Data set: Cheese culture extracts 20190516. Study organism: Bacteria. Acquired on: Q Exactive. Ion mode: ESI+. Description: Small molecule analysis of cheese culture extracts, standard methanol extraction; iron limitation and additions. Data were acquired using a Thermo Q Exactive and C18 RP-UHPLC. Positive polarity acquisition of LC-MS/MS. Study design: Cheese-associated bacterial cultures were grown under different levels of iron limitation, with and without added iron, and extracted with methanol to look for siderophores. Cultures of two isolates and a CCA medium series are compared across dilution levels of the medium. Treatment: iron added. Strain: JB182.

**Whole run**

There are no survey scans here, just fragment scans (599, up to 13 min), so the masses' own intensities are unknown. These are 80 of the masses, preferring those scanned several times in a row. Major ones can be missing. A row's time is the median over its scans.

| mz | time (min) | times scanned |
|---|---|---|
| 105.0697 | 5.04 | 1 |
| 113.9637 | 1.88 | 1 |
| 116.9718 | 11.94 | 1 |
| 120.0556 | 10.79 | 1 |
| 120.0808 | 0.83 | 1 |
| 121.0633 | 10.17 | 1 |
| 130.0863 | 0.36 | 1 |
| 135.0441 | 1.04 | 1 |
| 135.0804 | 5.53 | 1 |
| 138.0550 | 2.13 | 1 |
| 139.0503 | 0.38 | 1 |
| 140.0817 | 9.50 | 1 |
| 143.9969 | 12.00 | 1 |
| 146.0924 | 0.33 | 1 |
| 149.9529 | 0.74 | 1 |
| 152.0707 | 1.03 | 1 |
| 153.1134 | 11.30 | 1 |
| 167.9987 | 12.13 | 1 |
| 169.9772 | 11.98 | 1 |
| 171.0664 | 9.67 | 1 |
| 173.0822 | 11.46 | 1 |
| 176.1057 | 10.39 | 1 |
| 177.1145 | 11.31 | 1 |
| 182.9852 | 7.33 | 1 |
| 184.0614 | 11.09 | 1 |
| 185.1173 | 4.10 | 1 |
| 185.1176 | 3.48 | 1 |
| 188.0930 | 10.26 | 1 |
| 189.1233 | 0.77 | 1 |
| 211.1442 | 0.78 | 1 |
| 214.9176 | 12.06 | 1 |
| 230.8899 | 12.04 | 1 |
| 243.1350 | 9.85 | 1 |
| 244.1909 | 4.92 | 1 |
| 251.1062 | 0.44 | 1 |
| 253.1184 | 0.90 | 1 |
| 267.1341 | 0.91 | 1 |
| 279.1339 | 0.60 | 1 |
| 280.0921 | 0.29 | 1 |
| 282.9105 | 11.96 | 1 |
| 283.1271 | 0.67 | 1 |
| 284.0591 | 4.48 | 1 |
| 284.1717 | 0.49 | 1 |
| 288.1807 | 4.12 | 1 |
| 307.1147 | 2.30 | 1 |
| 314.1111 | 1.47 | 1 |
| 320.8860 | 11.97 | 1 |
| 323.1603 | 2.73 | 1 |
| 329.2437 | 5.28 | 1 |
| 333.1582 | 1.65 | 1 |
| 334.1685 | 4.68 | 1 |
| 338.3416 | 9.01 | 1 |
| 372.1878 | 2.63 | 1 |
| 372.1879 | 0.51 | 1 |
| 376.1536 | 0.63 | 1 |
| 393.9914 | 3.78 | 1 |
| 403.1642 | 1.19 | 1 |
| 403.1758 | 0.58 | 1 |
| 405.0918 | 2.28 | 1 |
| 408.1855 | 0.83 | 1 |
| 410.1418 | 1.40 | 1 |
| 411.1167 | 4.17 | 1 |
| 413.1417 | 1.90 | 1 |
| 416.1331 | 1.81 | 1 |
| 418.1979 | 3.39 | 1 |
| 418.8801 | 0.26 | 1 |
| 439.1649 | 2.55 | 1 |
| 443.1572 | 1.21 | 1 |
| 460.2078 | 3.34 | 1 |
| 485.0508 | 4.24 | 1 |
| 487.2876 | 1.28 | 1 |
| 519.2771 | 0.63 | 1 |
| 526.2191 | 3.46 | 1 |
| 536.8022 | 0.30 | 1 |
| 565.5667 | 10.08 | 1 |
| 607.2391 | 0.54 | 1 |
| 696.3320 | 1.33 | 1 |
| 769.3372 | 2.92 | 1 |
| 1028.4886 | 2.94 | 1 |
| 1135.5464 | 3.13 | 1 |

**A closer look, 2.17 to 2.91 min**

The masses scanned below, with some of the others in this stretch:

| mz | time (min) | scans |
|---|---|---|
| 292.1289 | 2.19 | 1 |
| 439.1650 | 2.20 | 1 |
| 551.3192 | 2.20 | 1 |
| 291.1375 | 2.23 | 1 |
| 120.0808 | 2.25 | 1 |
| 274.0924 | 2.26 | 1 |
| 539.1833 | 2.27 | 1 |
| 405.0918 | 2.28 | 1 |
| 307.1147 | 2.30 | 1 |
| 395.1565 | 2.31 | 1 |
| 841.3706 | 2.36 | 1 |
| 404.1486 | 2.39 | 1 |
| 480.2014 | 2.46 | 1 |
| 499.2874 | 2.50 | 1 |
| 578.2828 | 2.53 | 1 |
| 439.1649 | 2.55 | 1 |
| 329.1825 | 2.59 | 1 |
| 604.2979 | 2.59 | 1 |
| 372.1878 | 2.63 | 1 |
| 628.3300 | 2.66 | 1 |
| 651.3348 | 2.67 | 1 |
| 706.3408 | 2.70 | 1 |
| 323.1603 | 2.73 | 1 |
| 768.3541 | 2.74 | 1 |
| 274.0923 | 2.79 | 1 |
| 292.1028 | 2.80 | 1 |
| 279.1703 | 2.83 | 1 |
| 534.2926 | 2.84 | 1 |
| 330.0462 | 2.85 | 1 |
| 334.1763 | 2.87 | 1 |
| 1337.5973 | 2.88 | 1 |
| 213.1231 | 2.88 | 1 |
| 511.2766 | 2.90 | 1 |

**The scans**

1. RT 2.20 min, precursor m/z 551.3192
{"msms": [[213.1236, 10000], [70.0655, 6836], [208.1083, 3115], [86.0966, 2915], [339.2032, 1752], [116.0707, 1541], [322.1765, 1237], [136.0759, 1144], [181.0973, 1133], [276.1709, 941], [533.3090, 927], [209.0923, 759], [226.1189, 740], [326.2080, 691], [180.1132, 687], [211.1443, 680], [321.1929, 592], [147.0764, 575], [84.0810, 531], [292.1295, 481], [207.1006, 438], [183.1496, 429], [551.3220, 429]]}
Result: Likely formula C26H42N6O7 ([M+H]+, ion C26H43N6O7+).
Candidates for C26H42N6O7 [M+H]+, with the chance of each: CC(C)CC(NC(=O)C1CCCN1C(=O)C(N)CCC(N)=O)C(=O)N1CCCC1C(=O)N1CCCC1C(=O)O (in silico) (0.08) | CCC(C)C(NC(=O)C(CCC(N)=O)NC(=O)C1CCCN1)C(=O)N1CCCC1C(=O)N1CCCC1C(=O)O (in silico) (0.03) | CCC(C)C(NC(=O)C1CCCN1C(=O)C(N)CCC(N)=O)C(=O)N1CCCC1C(=O)N1CCCC1C(=O)O (in silico) (0.03) | not listed (0.86)
Peaks: 70.0655 = C4H8N+ | 84.0810 = C5H10N+ | 86.0966 = C5H12N+ | 116.0707 = C5H10NO2+ | 136.0759 = C8H10NO+ | 147.0764 = C5H11N2O3+ | 180.1132 = C9H14N3O+ | 181.0973 = C9H13N2O2+ | 183.1496 = C10H19N2O+ | 208.1083 = C10H14N3O2+ | 209.0923 = C10H13N2O3+ | 211.1443 = C11H19N2O2+ | 213.1236 = C10H17N2O3+ | 226.1189 = C10H16N3O3+ | 276.1709 = C15H22N3O2+ | 292.1295 = C14H18N3O4+ | 321.1929 = C16H25N4O3+ | 322.1765 = C16H24N3O4+ | 326.2080 = C16H28N3O4+ | 339.2032 = C16H27N4O4+ | 533.3090 = C26H41N6O6+ (loss of H2O) | 551.3220 = C26H43N6O7+ (precursor)

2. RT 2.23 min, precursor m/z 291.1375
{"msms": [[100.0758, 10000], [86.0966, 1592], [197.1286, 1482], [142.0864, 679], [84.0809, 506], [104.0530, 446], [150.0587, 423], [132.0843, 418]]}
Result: Likely formula C12H22N2O4S ([M+H]+, ion C12H23N2O4S+). Likely class: Carboxylic acids and derivatives.
Candidates for C12H22N2O4S [M+H]+, with the chance of each: CSCCC(NC(=O)CCCCNC(C)=O)C(=O)O (in silico) (0.19) | not listed (0.81)
Peaks: 84.0809 = C5H10N+ | 86.0966 = C5H12N+ | 100.0758 = C5H10NO+ | 104.0530 = C4H10NS+ | 132.0843 = C6H14NS+ | 142.0864 = C7H12NO2+ | 150.0587 = C5H12NO2S+ | 197.1286 = C10H17N2O2+ (loss of C2H6O2S)

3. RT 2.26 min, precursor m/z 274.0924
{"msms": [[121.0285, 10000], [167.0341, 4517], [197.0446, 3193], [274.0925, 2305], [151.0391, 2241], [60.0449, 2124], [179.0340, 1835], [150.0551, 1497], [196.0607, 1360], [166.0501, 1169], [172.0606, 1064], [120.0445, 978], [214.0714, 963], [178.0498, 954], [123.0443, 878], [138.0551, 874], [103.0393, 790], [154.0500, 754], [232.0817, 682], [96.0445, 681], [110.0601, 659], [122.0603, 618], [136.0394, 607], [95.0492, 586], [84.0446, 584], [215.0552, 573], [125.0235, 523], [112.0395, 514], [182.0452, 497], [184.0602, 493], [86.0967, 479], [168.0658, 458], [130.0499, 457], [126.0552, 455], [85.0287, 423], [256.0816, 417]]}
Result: Likely formula C11H19NO9 ([M+H-2H2O]+, ion C11H16NO7+). Likely class: Organooxygen compounds.
Peaks: 60.0449 = C2H6NO+ | 84.0446 = C4H6NO+ | 85.0287 = C4H5O2+ | 86.0967 = C5H12N+ | 95.0492 = C6H7O+ | 96.0445 = C5H6NO+ | 103.0393 = C4H7O3+ | 110.0601 = C6H8NO+ | 112.0395 = C5H6NO2+ | 120.0445 = C7H6NO+ | 121.0285 = C7H5O2+ | 122.0603 = C7H8NO+ | 123.0443 = C7H7O2+ | 125.0235 = C6H5O3+ | 126.0552 = C6H8NO2+ | 130.0499 = C5H8NO3+ | 136.0394 = C7H6NO2+ | 138.0551 = C7H8NO2+ | 150.0551 = C8H8NO2+ | 151.0391 = C8H7O3+ | 154.0500 = C7H8NO3+ | 166.0501 = C8H8NO3+ | 167.0341 = C8H7O4+ | 168.0658 = C8H10NO3+ | 172.0606 = C7H10NO4+ | 178.0498 = C9H8NO3+ | 179.0340 = C9H7O4+ | 182.0452 = C8H8NO4+ (loss of C3H8O3) | 184.0602 = C8H10NO4+ (loss of C3H6O3) | 196.0607 = C9H10NO4+ (loss of C2H6O3) | 197.0446 = C9H9O5+ (loss of C2H7NO2) | 214.0714 = C9H12NO5+ (loss of C2H4O2) | 215.0552 = C9H11O6+ (loss of C2H5NO) | 232.0817 = C9H14NO6+ (loss of C2H2O) | 256.0816 = C11H14NO6+ (loss of H2O) | 274.0925 = C11H16NO7+ (precursor)

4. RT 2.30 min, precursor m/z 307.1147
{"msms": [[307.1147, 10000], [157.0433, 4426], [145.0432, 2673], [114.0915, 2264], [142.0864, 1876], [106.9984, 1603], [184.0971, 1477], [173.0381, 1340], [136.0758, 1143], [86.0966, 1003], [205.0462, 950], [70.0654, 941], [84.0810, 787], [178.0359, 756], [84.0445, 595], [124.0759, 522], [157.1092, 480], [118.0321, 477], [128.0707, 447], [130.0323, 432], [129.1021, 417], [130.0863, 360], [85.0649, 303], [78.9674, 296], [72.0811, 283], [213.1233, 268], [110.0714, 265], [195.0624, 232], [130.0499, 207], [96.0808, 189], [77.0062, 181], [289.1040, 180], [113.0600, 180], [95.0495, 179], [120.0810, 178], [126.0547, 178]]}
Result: Formula candidates: C12H23N2O3S2+ 0.89. Top candidate: [M+H]+ of C12H22N2O3S2. Under C12H23N2O3S2+: assigned ions: 289.1040 C12H21N2O2S2+, 213.1233 C10H17N2O3+, 205.0462 C7H13N2OS2+, 195.0624 C6H15N2OS2+, 184.0971 C9H14NO3+, 178.0359 C6H12NOS2+, 173.0381 C6H9N2O2S+, 157.0433 C6H9N2OS+, 145.0432 C5H9N2OS+, 142.0864 C7H12NO2+, 136.0758 C8H10NO+, 130.0863 C6H12NO2+, 130.0499 C5H8NO3+, 130.0323 C5H8NOS+, 129.1021 C6H13N2O+, 128.0707 C6H10NO2+, 126.0547 C6H8NO2+, 124.0759 C7H10NO+, 120.0810 C8H10N+, 118.0321 C4H8NOS+, 114.0915 C6H12NO+, 113.0600 C6H9O2+, 106.9984 C3H7S2+, 96.0808 C6H10N+, 95.0495 C6H7O+, 86.0966 C5H12N+, 85.0649 C5H9O+, 84.0810 C5H10N+, 84.0445 C4H6NO+, 78.9674 CH3S2+, 77.0062 C2H5OS+, 72.0811 C4H10N+, 70.0654 C4H8N+.

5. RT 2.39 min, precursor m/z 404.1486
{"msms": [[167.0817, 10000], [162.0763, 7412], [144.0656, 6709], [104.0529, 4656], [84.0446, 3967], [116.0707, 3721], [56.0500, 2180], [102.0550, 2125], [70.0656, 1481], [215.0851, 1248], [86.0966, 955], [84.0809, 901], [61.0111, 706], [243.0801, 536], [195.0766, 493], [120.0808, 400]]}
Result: Likely formula C16H25N3O7S ([M+H]+, ion C16H26N3O7S+).
Candidates for C16H25N3O7S [M+H]+, with the chance of each: COC(=O)C(CCC(=O)O)NC(=O)C(CCSC)NC(=O)C1CCC(=O)N1 (in silico) (0.14) | not listed (0.86)
Peaks: 56.0500 = C3H6N+ | 61.0111 = C2H5S+ | 70.0656 = C4H8N+ | 84.0446 = C4H6NO+ | 84.0809 = C5H10N+ | 86.0966 = C5H12N+ | 102.0550 = C4H8NO2+ | 104.0529 = C4H10NS+ | 116.0707 = C5H10NO2+ | 120.0808 = C8H10N+ | 144.0656 = C6H10NO3+ | 162.0763 = C6H12NO4+ | 167.0817 = C8H11N2O2+ | 195.0766 = C9H11N2O3+ | 215.0851 = C9H15N2O2S+ | 243.0801 = C10H15N2O3S+

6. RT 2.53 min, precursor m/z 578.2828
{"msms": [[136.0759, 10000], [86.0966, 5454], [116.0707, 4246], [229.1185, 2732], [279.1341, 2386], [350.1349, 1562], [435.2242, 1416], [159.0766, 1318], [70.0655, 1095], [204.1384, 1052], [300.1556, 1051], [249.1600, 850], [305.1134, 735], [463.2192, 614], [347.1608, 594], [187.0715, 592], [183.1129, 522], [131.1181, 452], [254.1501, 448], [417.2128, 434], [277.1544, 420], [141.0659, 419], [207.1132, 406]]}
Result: Tentatively CC(C)CC(NC(=O)C(CC(=O)O)NC(=O)C(N)Cc1ccc(O)cc1)C(=O)NC(C)C(=O)N1CCCC1C(=O)O or a related isomer (C27H39N5O9, [M+H]+).
Peaks: 70.0655 = C4H8N+ | 86.0966 = C5H12N+ | 116.0707 = C5H10NO2+ | 131.1181 = C6H15N2O+ | 136.0759 = C8H10NO+ | 141.0659 = C6H9N2O2+ | 159.0766 = C6H11N2O3+ | 183.1129 = C9H15N2O2+ | 187.0715 = C7H11N2O4+ | 204.1384 = C13H18NO+ | 207.1132 = C11H15N2O2+ | 229.1185 = C10H17N2O4+ | 249.1600 = C14H21N2O2+ | 254.1501 = C12H20N3O3+ | 277.1544 = C15H21N2O3+ | 279.1341 = C14H19N2O4+ | 300.1556 = C13H22N3O5+ | 305.1134 = C15H17N2O5+ | 347.1608 = C18H23N2O5+ | 350.1349 = C16H20N3O6+ | 435.2242 = C21H31N4O6+ | 463.2192 = C22H31N4O7+

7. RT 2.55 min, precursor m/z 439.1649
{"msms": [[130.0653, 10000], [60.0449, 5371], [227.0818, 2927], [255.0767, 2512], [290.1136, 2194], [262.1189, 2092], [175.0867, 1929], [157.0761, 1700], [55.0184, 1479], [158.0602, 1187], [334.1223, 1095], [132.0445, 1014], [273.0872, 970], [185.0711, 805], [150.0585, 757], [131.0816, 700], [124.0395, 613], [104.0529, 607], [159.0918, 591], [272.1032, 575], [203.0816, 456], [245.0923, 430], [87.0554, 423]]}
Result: Likely formula C19H26N4O6S ([M+H]+, ion C19H27N4O6S+).
Candidates for C19H26N4O6S [M+H]+, with the chance of each: CSCCC(NC(=O)C(CC1(O)C=Nc2ccccc21)NC(=O)C(N)CO)C(=O)O (in silico) (0.12) | not listed (0.88)
Peaks: 55.0184 = C3H3O+ | 60.0449 = C2H6NO+ | 87.0554 = C3H7N2O+ | 104.0529 = C4H10NS+ | 124.0395 = C6H6NO2+ | 130.0653 = C9H8N+ | 131.0816 = C5H11N2O2+ | 132.0445 = C8H6NO+ | 150.0585 = C5H12NO2S+ | 157.0761 = C10H9N2+ | 158.0602 = C10H8NO+ | 159.0918 = C10H11N2+ | 175.0867 = C10H11N2O+ | 203.0816 = C11H11N2O2+ | 262.1189 = C13H16N3O3+ | 272.1032 = C14H14N3O3+ | 290.1136 = C14H16N3O4+ | 334.1223 = C16H20N3O3S+

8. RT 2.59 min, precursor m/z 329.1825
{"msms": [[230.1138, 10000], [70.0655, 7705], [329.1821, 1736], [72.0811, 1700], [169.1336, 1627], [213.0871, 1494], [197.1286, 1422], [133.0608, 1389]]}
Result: Tentatively Val-Pro-Asn, CC(C)C(N)C(=O)N1CCCC1C(=O)NC(CC(N)=O)C(=O)O or a related isomer (C14H24N4O5, [M+H]+).
Peaks: 70.0655 = C4H8N+ | 72.0811 = C4H10N+ | 133.0608 = C4H9N2O3+ | 169.1336 = C9H17N2O+ | 197.1286 = C10H17N2O2+ | 213.0871 = C9H13N2O4+ | 230.1138 = C9H16N3O4+ (loss of C5H9NO) | 329.1821 = C14H25N4O5+ (precursor)

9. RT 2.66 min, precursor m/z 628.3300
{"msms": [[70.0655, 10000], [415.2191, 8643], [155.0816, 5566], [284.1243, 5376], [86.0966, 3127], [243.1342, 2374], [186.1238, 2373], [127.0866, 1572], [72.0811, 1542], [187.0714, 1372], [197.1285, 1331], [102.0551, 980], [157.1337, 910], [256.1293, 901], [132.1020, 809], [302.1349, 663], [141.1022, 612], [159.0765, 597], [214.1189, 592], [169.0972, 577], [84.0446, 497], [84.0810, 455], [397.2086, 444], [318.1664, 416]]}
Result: Likely formula C27H45N7O10 ([M+H]+, ion C27H46N7O10+).
Peaks: 70.0655 = C4H8N+ | 72.0811 = C4H10N+ | 84.0446 = C4H6NO+ | 84.0810 = C5H10N+ | 86.0966 = C5H12N+ | 102.0551 = C4H8NO2+ | 127.0866 = C6H11N2O+ | 132.1020 = C6H14NO2+ | 141.1022 = C7H13N2O+ | 155.0816 = C7H11N2O2+ | 157.1337 = C8H17N2O+ | 159.0765 = C6H11N2O3+ | 169.0972 = C8H13N2O2+ | 186.1238 = C8H16N3O2+ | 187.0714 = C7H11N2O4+ | 197.1285 = C10H17N2O2+ | 214.1189 = C9H16N3O3+ | 243.1342 = C11H19N2O4+ | 256.1293 = C11H18N3O4+ | 284.1243 = C12H18N3O5+ | 302.1349 = C12H20N3O6+ | 318.1664 = C13H24N3O6+ | 415.2191 = C18H31N4O7+

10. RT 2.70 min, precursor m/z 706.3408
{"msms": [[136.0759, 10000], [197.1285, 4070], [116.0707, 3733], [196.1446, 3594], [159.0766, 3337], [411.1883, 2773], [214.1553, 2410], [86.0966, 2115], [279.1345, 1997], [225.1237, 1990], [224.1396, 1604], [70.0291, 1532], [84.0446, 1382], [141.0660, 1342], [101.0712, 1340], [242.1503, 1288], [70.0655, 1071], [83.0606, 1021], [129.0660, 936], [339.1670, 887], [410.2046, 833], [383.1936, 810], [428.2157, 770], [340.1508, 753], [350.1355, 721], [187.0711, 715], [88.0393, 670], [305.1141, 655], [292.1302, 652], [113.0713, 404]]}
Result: Likely formula C32H47N7O11 ([M+H]+, ion C32H48N7O11+).
Candidates for C32H47N7O11 [M+H]+, with the chance of each: CC(C)CC(NC(=O)C(N)CCC(N)=O)C(=O)NC(CC(=O)O)C(=O)NC(C)C(=O)NC(Cc1ccc(O)cc1)C(=O)N1CCCC1C(=O)O (in silico) (0.14) | not listed (0.86)
Peaks: 70.0291 = C3H4NO+ | 70.0655 = C4H8N+ | 83.0606 = C4H7N2+ | 84.0446 = C4H6NO+ | 86.0966 = C5H12N+ | 88.0393 = C3H6NO2+ | 101.0712 = C4H9N2O+ | 113.0713 = C5H9N2O+ | 116.0707 = C5H10NO2+ | 129.0660 = C5H9N2O2+ | 136.0759 = C8H10NO+ | 141.0660 = C6H9N2O2+ | 159.0766 = C6H11N2O3+ | 187.0711 = C7H11N2O4+ | 196.1446 = C10H18N3O+ | 197.1285 = C10H17N2O2+ | 214.1553 = C10H20N3O2+ | 224.1396 = C11H18N3O2+ | 225.1237 = C11H17N2O3+ | 242.1503 = C11H20N3O3+ | 279.1345 = C14H19N2O4+ | 339.1670 = C15H23N4O5+ | 340.1508 = C15H22N3O6+ | 383.1936 = C17H27N4O6+ | 410.2046 = C18H28N5O6+ | 411.1883 = C18H27N4O7+

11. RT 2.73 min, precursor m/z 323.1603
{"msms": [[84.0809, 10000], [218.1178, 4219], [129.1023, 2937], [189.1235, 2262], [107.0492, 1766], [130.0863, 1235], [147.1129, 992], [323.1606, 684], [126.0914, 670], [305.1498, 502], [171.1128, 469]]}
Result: Likely formula C16H22N2O5 ([M+H]+, ion C16H23N2O5+).
Candidates for C16H22N2O5 [M+H]+, with the chance of each: CC(=O)NC(CCCCNC(=O)Cc1ccc(O)cc1)C(=O)O (in silico) (0.15) | not listed (0.85)
Peaks: 84.0809 = C5H10N+ | 107.0492 = C7H7O+ | 126.0914 = C7H12NO+ | 129.1023 = C6H13N2O+ | 130.0863 = C6H12NO2+ | 147.1129 = C6H15N2O2+ | 171.1128 = C8H15N2O2+ | 189.1235 = C8H17N2O3+ | 218.1178 = C13H16NO2+ | 305.1498 = C16H21N2O4+ (loss of H2O) | 323.1606 = C16H23N2O5+ (precursor)

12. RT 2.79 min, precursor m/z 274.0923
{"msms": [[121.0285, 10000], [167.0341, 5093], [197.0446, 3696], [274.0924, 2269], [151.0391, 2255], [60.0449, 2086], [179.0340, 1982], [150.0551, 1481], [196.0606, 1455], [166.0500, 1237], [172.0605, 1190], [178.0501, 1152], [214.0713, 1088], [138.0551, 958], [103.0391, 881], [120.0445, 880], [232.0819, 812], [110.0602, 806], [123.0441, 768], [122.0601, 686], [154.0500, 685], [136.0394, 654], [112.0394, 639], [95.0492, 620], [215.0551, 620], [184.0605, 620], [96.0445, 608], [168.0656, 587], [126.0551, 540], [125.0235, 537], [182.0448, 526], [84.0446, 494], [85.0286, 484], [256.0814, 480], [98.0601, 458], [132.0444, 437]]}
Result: The ion is C11H16NO7+.
Peaks: 60.0449 = C2H6NO+ | 84.0446 = C4H6NO+ | 85.0286 = C4H5O2+ | 95.0492 = C6H7O+ | 96.0445 = C5H6NO+ | 98.0601 = C5H8NO+ | 103.0391 = C4H7O3+ | 110.0602 = C6H8NO+ | 112.0394 = C5H6NO2+ | 120.0445 = C7H6NO+ | 121.0285 = C7H5O2+ | 122.0601 = C7H8NO+ | 123.0441 = C7H7O2+ | 125.0235 = C6H5O3+ | 126.0551 = C6H8NO2+ | 132.0444 = C8H6NO+ | 136.0394 = C7H6NO2+ | 138.0551 = C7H8NO2+ | 150.0551 = C8H8NO2+ | 151.0391 = C8H7O3+ | 154.0500 = C7H8NO3+ | 166.0500 = C8H8NO3+ | 167.0341 = C8H7O4+ | 168.0656 = C8H10NO3+ | 172.0605 = C7H10NO4+ | 178.0501 = C9H8NO3+ | 179.0340 = C9H7O4+ | 182.0448 = C8H8NO4+ (loss of C3H8O3) | 184.0605 = C8H10NO4+ (loss of C3H6O3) | 196.0606 = C9H10NO4+ (loss of C2H6O3) | 197.0446 = C9H9O5+ (loss of C2H7NO2) | 214.0713 = C9H12NO5+ (loss of C2H4O2) | 215.0551 = C9H11O6+ (loss of C2H5NO) | 232.0819 = C9H14NO6+ (loss of C2H2O) | 256.0814 = C11H14NO6+ (loss of H2O) | 274.0924 = C11H16NO7+ (precursor)

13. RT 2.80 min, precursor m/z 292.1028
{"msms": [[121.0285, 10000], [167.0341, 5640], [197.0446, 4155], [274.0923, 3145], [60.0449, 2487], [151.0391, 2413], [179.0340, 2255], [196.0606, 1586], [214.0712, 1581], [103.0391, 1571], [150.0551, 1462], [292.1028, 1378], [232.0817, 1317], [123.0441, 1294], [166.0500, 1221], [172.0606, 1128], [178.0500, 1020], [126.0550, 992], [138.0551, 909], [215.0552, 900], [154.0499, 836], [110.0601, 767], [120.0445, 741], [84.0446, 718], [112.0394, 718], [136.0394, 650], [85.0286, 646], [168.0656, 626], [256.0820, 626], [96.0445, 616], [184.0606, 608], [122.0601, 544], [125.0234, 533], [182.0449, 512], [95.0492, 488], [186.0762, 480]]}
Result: Level 2: N-acetylneuraminate | C11H19NO9 | [M+H-H2O]+ | C1(C(O)C(O)CO)OC(O)(C(=O)O)CC(O)C1NC(C)=O.
Peaks: 60.0449 = C2H6NO+ | 84.0446 = C4H6NO+ | 85.0286 = C4H5O2+ | 103.0391 = C4H7O3+ | 110.0601 = C6H8NO+ | 112.0394 = C5H6NO2+ | 120.0445 = C7H6NO+ | 121.0285 = C7H5O2+ | 122.0601 = C7H8NO+ | 123.0441 = C7H7O2+ | 125.0234 = C6H5O3+ | 126.0550 = C6H8NO2+ | 136.0394 = C7H6NO2+ | 138.0551 = C7H8NO2+ | 150.0551 = C8H8NO2+ | 151.0391 = C8H7O3+ | 154.0499 = C7H8NO3+ | 166.0500 = C8H8NO3+ | 167.0341 = C8H7O4+ | 168.0656 = C8H10NO3+ | 172.0606 = C7H10NO4+ | 178.0500 = C9H8NO3+ | 179.0340 = C9H7O4+ | 182.0449 = C8H8NO4+ | 184.0606 = C8H10NO4+ | 186.0762 = C8H12NO4+ | 196.0606 = C9H10NO4+ | 197.0446 = C9H9O5+ | 214.0712 = C9H12NO5+ (loss of C2H6O3) | 232.0817 = C9H14NO6+ (loss of C2H4O2) | 274.0923 = C11H16NO7+ (loss of H2O) | 292.1028 = C11H18NO8+ (precursor)

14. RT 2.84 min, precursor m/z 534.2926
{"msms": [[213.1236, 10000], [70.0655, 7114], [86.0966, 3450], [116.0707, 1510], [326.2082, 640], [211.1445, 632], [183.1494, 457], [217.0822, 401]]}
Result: Likely formula C26H39N5O7 ([M+H]+, ion C26H40N5O7+).
Peaks: 70.0655 = C4H8N+ | 86.0966 = C5H12N+ | 116.0707 = C5H10NO2+ | 183.1494 = C10H19N2O+ | 211.1445 = C11H19N2O2+ | 213.1236 = C10H17N2O3+ | 217.0822 = C8H13N2O5+ | 326.2082 = C16H28N3O4+

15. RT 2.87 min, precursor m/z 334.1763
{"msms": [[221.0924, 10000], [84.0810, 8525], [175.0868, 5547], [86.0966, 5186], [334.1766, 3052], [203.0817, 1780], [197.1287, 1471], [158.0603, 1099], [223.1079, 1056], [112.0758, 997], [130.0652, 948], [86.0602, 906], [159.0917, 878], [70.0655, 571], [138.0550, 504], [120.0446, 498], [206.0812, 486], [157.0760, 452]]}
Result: Formula only (level 4): C17H23N3O4, [M+H]+.
Peaks: 70.0655 = C4H8N+ | 84.0810 = C5H10N+ | 86.0602 = C4H8NO+ | 86.0966 = C5H12N+ | 112.0758 = C6H10NO+ | 120.0446 = C7H6NO+ | 130.0652 = C9H8N+ | 138.0550 = C7H8NO2+ | 157.0760 = C10H9N2+ | 158.0603 = C10H8NO+ | 159.0917 = C10H11N2+ | 175.0868 = C10H11N2O+ | 197.1287 = C10H17N2O2+ | 203.0817 = C11H11N2O2+ | 206.0812 = C11H12NO3+ | 221.0924 = C11H13N2O3+ | 223.1079 = C11H15N2O3+ | 334.1766 = C17H24N3O4+ (precursor)

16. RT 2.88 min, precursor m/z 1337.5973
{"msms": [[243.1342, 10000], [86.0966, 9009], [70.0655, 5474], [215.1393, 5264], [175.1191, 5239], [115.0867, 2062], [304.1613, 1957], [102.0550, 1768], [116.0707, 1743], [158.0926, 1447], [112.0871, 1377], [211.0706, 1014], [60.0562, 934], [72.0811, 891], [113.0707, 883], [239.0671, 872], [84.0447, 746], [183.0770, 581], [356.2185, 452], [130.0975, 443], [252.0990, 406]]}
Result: Small ions: 158.0926 C6H12N3O2+, 116.0707 C5H10NO2+, 115.0867 C5H11N2O+, 113.0707 C5H9N2O+, 112.0871 C5H10N3+, 102.0550 C4H8NO2+, 86.0966 C5H12N+, 84.0447 C4H6NO+, 72.0811 C4H10N+, 70.0655 C4H8N+. Often a marker: 86.0966 (leucine or isoleucine immonium), 70.0655 (proline immonium); isomers are possible.

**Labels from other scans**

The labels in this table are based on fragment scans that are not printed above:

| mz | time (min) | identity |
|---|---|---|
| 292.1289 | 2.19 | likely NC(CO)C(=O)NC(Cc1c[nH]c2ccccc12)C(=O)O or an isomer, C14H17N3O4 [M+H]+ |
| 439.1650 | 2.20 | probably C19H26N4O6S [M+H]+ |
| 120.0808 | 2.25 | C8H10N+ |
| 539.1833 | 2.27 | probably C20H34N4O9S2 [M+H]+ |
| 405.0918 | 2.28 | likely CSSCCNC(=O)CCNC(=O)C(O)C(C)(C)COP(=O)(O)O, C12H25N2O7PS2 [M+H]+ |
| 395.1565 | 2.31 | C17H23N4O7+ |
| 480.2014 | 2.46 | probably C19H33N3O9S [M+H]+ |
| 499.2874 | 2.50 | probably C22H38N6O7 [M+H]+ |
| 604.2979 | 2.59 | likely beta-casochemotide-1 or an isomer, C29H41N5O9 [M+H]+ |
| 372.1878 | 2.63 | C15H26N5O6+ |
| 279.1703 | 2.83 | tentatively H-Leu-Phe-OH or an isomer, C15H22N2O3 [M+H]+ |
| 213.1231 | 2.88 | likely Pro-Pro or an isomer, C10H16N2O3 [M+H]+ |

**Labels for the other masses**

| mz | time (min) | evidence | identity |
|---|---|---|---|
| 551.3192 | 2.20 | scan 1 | probably C26H42N6O7 [M+H]+ |
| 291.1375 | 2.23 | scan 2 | probably C12H22N2O4S [M+H]+ |
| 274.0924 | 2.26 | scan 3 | probably C11H19NO9 [M+H-2H2O]+ |
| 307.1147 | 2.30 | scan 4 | unknown |
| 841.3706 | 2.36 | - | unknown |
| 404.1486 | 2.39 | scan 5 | probably C16H25N3O7S [M+H]+ |
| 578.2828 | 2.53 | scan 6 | tentatively CC(C)CC(NC(=O)C(CC(=O)O)NC(=O)C(N)Cc1ccc(O)cc1)C(=O)NC(C)C(=O)N1CCCC1C(=O)O or an isomer, C27H39N5O9 [M+H]+ |
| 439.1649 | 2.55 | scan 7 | probably C19H26N4O6S [M+H]+ |
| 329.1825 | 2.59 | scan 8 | tentatively Val-Pro-Asn or an isomer, C14H24N4O5 [M+H]+ |
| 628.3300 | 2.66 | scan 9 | probably C27H45N7O10 [M+H]+ |
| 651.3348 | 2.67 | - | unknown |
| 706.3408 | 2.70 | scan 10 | probably C32H47N7O11 [M+H]+ |
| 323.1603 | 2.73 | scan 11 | probably C16H22N2O5 [M+H]+ |
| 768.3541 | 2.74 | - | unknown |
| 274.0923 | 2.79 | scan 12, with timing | probably [M+H-2H2O]+ of the molecule that gives 292.1028 (putatively N-acetylneuraminate) |
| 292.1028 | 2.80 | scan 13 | putatively N-acetylneuraminate, C11H19NO9 [M+H-H2O]+ |
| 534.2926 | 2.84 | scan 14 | probably C26H39N5O7 [M+H]+ |
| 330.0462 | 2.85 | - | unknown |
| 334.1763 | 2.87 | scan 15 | probably C17H23N3O4 [M+H]+ |
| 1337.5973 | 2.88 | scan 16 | unknown |
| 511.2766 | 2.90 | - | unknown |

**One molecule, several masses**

- At 2.80 min, 2 masses probably come from one molecule, putatively N-acetylneuraminate (C11H19NO9): 292.1028 [M+H-H2O]+ and 274.0923 [M+H-2H2O]+.